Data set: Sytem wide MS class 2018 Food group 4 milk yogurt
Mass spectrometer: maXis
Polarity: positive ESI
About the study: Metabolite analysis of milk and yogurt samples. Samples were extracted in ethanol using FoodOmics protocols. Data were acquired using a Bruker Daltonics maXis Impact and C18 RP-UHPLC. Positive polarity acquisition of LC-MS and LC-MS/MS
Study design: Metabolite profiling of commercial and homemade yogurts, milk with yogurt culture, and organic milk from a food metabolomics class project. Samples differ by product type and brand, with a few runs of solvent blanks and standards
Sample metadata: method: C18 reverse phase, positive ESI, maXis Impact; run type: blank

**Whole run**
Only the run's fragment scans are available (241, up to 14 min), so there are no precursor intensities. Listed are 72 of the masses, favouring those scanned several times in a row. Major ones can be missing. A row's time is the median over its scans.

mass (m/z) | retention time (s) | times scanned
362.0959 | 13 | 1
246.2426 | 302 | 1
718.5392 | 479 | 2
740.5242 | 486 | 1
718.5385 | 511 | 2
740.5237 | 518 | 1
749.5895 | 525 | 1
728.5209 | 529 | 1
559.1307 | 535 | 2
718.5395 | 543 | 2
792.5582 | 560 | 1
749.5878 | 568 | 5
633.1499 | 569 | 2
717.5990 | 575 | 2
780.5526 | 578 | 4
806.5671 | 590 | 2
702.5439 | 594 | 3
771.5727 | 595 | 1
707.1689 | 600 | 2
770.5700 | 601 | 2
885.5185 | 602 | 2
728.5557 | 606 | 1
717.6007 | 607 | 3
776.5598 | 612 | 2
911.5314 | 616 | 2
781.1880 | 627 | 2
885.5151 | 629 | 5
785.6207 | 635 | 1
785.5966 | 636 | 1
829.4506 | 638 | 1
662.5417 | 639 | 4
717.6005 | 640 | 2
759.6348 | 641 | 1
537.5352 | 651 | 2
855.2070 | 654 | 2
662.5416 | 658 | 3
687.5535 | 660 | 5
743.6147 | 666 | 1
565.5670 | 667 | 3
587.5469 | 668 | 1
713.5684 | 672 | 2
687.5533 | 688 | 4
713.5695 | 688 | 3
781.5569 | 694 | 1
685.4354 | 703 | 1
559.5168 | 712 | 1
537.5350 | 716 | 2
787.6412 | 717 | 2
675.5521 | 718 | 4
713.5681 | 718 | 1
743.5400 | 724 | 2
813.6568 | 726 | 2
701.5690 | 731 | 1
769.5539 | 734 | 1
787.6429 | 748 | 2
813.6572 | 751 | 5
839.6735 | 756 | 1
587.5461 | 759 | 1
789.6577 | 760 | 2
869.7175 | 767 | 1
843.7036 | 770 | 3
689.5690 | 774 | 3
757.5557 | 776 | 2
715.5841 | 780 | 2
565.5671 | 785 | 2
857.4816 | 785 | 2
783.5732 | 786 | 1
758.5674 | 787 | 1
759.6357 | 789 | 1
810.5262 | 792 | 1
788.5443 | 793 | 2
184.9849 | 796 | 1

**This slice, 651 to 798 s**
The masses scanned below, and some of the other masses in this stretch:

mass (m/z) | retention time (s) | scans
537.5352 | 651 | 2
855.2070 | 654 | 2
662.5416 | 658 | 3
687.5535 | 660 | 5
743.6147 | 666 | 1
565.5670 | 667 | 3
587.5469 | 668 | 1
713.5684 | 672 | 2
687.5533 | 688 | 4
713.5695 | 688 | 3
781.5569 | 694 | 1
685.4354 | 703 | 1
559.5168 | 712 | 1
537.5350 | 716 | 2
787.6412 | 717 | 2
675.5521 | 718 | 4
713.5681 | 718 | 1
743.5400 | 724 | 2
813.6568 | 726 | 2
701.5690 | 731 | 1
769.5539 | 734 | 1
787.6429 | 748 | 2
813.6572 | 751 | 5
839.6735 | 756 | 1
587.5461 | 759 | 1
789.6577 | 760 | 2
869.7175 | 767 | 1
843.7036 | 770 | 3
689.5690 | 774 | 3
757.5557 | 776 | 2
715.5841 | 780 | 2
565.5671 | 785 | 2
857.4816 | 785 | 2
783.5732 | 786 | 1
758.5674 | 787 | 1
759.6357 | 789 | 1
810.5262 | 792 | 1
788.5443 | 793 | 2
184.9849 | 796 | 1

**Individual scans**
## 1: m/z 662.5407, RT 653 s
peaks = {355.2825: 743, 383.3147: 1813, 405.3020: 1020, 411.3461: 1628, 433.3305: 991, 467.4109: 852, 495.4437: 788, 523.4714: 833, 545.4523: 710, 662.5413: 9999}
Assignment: No formula scored well. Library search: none.

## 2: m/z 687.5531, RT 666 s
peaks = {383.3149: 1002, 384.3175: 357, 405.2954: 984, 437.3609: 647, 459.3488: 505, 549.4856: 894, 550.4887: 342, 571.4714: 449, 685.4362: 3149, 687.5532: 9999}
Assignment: Ion formula C41H76NaO6+; adduct and structure open.

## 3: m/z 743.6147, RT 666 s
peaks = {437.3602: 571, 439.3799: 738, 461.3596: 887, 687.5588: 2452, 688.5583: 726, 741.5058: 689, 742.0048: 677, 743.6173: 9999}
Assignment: Best ion formula, uncertain: C45H84NaO6+. This scan alone may not settle the call.

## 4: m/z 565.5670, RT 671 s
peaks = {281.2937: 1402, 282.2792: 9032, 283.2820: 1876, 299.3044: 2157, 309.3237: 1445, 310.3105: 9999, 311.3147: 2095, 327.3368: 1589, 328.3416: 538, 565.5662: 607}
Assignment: [M+H]+ of C36H72N2O2; probably N-[2-(hexadecanoylamino)ethyl]octadecanamide, CCCCCCCCCCCCCCCCCC(=O)NCCNC(=O)CCCCCCCCCCCCCCC or a near isomer.
Assigned peaks:
m/z 565.5662 C36H73N2O2+ precursor
m/z 327.3368 C20H43N2O+
m/z 310.3105 C20H40NO+
m/z 299.3044 C18H39N2O+
m/z 282.2792 C18H36NO+

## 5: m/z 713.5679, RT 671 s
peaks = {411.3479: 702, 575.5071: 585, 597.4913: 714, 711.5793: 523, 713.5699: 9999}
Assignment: Best ion formula, uncertain: C43H78NaO6+. This scan alone may not settle the call.

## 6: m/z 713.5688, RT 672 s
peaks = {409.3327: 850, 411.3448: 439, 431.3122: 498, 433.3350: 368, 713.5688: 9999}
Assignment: Best ion formula, uncertain: C43H78NaO6+.
Assigned peaks:
m/z 713.5688 C43H78NaO6+ precursor
m/z 431.3122 C25H44NaO4+
m/z 411.3448 C23H48NaO4+
m/z 409.3327 C25H45O4+

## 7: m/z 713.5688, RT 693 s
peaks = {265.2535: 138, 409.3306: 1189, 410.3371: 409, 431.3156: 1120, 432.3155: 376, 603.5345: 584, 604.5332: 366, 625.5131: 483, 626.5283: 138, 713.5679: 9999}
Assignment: C43H78NaO6+; most likely C43H78O6 as [M+Na]+. No structure assigned.
Assigned peaks:
m/z 713.5679 C43H78NaO6+ precursor
m/z 626.5283 C41H70O4+•
m/z 431.3156 C27H43O4+
m/z 265.2535 C18H33O+

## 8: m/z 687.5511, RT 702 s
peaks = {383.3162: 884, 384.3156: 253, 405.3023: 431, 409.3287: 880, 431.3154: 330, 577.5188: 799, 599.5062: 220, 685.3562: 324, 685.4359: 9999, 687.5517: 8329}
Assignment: Ion formula C41H76NaO6+; adduct and structure open.

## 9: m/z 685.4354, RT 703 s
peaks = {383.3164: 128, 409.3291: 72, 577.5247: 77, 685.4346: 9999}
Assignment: Ion formula C42H63NaO4P+; adduct and structure open. This ion alone may not settle the call.

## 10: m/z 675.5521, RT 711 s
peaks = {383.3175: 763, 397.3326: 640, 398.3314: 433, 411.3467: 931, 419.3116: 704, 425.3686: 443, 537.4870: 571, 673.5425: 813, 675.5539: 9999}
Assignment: Best ion formula, uncertain: C40H76NaO6+.
Assigned peaks:
m/z 675.5539 C40H76NaO6+ precursor
m/z 419.3116 C24H44NaO4+
m/z 411.3467 C25H47O4+
m/z 397.3326 C24H45O4+
m/z 383.3175 C23H43O4+

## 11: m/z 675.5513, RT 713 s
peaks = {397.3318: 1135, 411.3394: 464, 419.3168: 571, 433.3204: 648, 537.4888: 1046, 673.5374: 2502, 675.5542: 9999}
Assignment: Best ion formula, uncertain: C40H76NaO6+.

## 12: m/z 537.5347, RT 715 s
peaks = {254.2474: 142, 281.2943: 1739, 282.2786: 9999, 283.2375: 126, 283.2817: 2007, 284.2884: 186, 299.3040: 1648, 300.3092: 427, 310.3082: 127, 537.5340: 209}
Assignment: Tentatively N-[2-(hexadecanoylamino)ethyl]hexadecanamide, CCCCCCCCCCCCCCCC(=O)NCCNC(=O)CCCCCCCCCCCCCCC or a related isomer (C34H68N2O2, [M+H]+).
Assigned peaks:
m/z 537.5340 C34H69N2O2+ precursor
m/z 282.2786 C18H36NO+
m/z 281.2943 C18H37N2+

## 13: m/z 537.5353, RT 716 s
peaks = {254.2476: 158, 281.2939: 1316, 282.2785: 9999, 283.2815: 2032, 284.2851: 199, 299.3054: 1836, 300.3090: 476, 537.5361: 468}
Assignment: Tentatively N-[2-(hexadecanoylamino)ethyl]hexadecanamide, CCCCCCCCCCCCCCCC(=O)NCCNC(=O)CCCCCCCCCCCCCCC or a related isomer (C34H68N2O2, [M+H]+). Class: Fatty Acyls.
Assigned peaks:
m/z 537.5361 C34H69N2O2+ precursor
m/z 299.3054 C18H39N2O+
m/z 282.2785 C18H36NO+
m/z 281.2939 C18H37N2+

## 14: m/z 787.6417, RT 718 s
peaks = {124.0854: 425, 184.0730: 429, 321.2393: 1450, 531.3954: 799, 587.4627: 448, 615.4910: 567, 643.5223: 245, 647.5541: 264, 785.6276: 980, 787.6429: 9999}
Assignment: Best ion formula, uncertain: C47H88NaO7+.

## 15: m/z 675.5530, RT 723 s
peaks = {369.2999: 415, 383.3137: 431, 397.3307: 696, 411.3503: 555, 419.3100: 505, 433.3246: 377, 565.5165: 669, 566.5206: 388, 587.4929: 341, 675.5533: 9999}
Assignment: C40H76NaO6+; most likely C40H76O6 as [M+Na]+. No structure assigned.
Assigned peaks:
m/z 675.5533 C40H76NaO6+ precursor
m/z 383.3137 C21H44NaO4+
m/z 369.2999 C22H41O4+

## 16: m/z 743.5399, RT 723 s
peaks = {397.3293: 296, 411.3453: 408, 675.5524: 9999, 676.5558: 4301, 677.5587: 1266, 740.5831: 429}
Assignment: Tentative formulas, best first: C44H75N2O5S+ 0.09. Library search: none.

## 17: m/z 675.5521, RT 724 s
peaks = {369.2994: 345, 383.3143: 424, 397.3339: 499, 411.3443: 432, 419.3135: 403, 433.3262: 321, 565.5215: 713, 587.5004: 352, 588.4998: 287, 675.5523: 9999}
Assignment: C40H76NaO6+; most likely C40H76O6 as [M+Na]+. No structure assigned.
Assigned peaks:
m/z 675.5523 C40H76NaO6+ precursor
m/z 587.5004 C36H68NaO4+ (loss of C4H8O2)
m/z 565.5215 C36H69O4+
m/z 419.3135 C24H44NaO4+
m/z 411.3443 C23H48NaO4+

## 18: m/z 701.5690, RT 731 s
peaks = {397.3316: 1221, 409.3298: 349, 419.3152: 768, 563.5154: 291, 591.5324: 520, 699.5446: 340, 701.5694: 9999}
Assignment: C42H78NaO6+; most likely C42H78O6 as [M+Na]+. No structure assigned.
Assigned peaks:
m/z 701.5694 C42H78NaO6+ precursor
m/z 563.5154 C38H68NaO+
m/z 397.3316 C24H45O4+

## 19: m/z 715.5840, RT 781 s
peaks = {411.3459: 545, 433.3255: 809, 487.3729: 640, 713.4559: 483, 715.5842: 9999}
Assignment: Ion formula C43H80NaO6+; adduct and structure open. This scan alone may not settle the call.

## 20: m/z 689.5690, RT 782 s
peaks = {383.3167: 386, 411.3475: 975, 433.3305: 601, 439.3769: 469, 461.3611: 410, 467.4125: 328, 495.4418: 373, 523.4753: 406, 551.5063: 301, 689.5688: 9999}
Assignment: Best ion formula, uncertain: C41H78NaO6+.
Assigned peaks:
m/z 689.5688 C41H78NaO6+ precursor
m/z 495.4418 C31H59O4+
m/z 461.3611 C27H50NaO4+
m/z 433.3305 C25H46NaO4+
m/z 411.3475 C25H47O4+
m/z 383.3167 C23H43O4+

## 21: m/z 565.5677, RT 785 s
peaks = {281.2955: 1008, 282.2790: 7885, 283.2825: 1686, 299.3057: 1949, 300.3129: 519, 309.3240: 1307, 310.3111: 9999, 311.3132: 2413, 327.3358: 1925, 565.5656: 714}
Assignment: [M+H]+ of C36H72N2O2; probably N-[2-(hexadecanoylamino)ethyl]octadecanamide, CCCCCCCCCCCCCCCCCC(=O)NCCNC(=O)CCCCCCCCCCCCCCC or a near isomer. Class: Fatty Acyls.
Assigned peaks:
m/z 565.5656 C36H73N2O2+ precursor
m/z 327.3358 C20H43N2O+
m/z 310.3111 C20H40NO+
m/z 299.3057 C18H39N2O+
m/z 282.2790 C18H36NO+
m/z 281.2955 C18H37N2+

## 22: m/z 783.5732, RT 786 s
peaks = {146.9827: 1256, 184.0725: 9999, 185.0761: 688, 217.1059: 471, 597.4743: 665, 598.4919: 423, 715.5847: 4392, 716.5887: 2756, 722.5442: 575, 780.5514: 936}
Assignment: Best ion formula, uncertain: C42H82NNaO8P+. What was isolated is the M+1 isotope of that ion.

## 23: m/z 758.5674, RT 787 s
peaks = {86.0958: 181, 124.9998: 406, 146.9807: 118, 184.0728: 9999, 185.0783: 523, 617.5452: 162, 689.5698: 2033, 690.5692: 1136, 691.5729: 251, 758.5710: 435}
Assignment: [M+H]+ of PC 34:2, C42H80NO8P (rule-based lipid annotation).
Assigned peaks:
m/z 758.5710 C42H81NO8P+ precursor
m/z 124.9998 C2H6O4P+

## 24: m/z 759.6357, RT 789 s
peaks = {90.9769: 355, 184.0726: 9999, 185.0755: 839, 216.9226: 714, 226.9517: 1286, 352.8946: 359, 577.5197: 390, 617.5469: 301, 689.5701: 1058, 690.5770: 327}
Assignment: sphingomyelin; SM 38:1;O2; C43H87N2O6P; [M+H]+.

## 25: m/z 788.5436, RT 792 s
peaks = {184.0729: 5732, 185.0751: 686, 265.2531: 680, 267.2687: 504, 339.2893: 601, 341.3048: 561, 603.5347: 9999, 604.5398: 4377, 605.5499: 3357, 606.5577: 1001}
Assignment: phosphatidylserine; PS 36:2; C42H78NO10P; [M+H]+.
Assigned peaks:
m/z 605.5499 C39H73O4+
m/z 603.5347 C39H71O4+
m/z 341.3048 C21H41O3+
m/z 339.2893 C21H39O3+
m/z 267.2687 C18H35O+
m/z 265.2531 C18H33O+

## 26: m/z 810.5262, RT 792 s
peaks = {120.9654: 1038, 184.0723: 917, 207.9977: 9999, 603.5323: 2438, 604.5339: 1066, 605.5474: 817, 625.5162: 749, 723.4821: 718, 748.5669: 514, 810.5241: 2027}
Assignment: Comes out with scan 25, and the two masses fit one molecule, C42H78NO10P, as [M+H]+ there and [M+Na]+ here. That would make the ion C42H78NNaO10P+.
Assigned peaks:
m/z 810.5241 C42H78NNaO10P+ precursor
m/z 605.5474 C37H74NaO4+
m/z 207.9977 C3H8NNaO6P+

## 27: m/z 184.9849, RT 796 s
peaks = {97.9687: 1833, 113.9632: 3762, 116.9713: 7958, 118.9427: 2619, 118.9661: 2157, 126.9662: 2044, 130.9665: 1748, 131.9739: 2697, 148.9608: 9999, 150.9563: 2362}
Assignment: Reads as inorganic or metal-containing ion.

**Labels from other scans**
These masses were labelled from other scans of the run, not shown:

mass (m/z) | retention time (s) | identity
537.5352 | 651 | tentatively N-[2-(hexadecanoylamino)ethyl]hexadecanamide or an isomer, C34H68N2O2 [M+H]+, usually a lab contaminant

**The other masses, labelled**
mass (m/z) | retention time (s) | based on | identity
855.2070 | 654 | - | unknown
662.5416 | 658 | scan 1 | unknown
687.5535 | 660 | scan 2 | probably C41H76NaO6+
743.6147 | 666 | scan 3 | tentatively C45H84NaO6+
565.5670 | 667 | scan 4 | likely N-[2-(hexadecanoylamino)ethyl]octadecanamide or an isomer, C36H72N2O2 [M+H]+, usually a lab contaminant
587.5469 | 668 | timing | probably [M+Na]+ of the molecule that gives 565.5670 (likely N-[2-(hexadecanoylamino)ethyl]octadecanamide or an isomer), usually a lab contaminant
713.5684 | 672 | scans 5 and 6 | tentatively C43H78NaO6+
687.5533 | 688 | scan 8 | probably C41H76NaO6+
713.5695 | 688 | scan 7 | probably C43H78O6 [M+Na]+
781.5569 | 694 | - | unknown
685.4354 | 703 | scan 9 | probably C42H63NaO4P+
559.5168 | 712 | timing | probably [M+Na]+ of the molecule that gives 537.5350 (tentatively N-[2-(hexadecanoylamino)ethyl]hexadecanamide or an isomer), usually a lab contaminant
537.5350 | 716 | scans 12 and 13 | tentatively N-[2-(hexadecanoylamino)ethyl]hexadecanamide or an isomer, C34H68N2O2 [M+H]+, usually a lab contaminant
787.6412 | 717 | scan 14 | tentatively C47H88NaO7+
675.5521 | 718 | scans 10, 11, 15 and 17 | probably C40H76O6 [M+Na]+
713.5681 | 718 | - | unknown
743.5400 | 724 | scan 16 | unknown
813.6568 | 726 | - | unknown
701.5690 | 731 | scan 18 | probably C42H78O6 [M+Na]+
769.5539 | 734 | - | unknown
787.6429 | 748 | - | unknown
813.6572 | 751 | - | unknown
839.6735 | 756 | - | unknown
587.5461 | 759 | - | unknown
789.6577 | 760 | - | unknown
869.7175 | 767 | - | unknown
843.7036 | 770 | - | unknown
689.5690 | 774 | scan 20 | tentatively C41H78NaO6+
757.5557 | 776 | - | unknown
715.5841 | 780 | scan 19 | probably C43H80NaO6+
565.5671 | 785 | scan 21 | likely N-[2-(hexadecanoylamino)ethyl]octadecanamide or an isomer, C36H72N2O2 [M+H]+, usually a lab contaminant
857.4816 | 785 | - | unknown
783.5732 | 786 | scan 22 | perhaps an isotope peak of C42H82NNaO8P+
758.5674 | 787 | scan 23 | PC 34:2, C42H80NO8P [M+H]+
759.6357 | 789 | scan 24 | SM 38:1;O2, C43H87N2O6P [M+H]+
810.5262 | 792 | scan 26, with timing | probably [M+Na]+ of the molecule that gives 788.5443 (PS 36:2)
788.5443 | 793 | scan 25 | PS 36:2, C42H78NO10P [M+H]+
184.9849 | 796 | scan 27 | probably an inorganic or metal-containing ion

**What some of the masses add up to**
- At 667 s, 2 masses probably come from one molecule, likely N-[2-(hexadecanoylamino)ethyl]octadecanamide or an isomer (C36H72N2O2), usually a lab contaminant: 565.5670 [M+H]+ and 587.5469 [M+Na]+.
- At 716 s, 2 masses probably come from one molecule, tentatively N-[2-(hexadecanoylamino)ethyl]hexadecanamide or an isomer (C34H68N2O2), usually a lab contaminant: 537.5350 [M+H]+ and 559.5168 [M+Na]+.
- At 793 s, 2 masses probably come from one molecule, PS 36:2 (C42H78NO10P): 788.5443 [M+H]+ and 810.5262 [M+Na]+.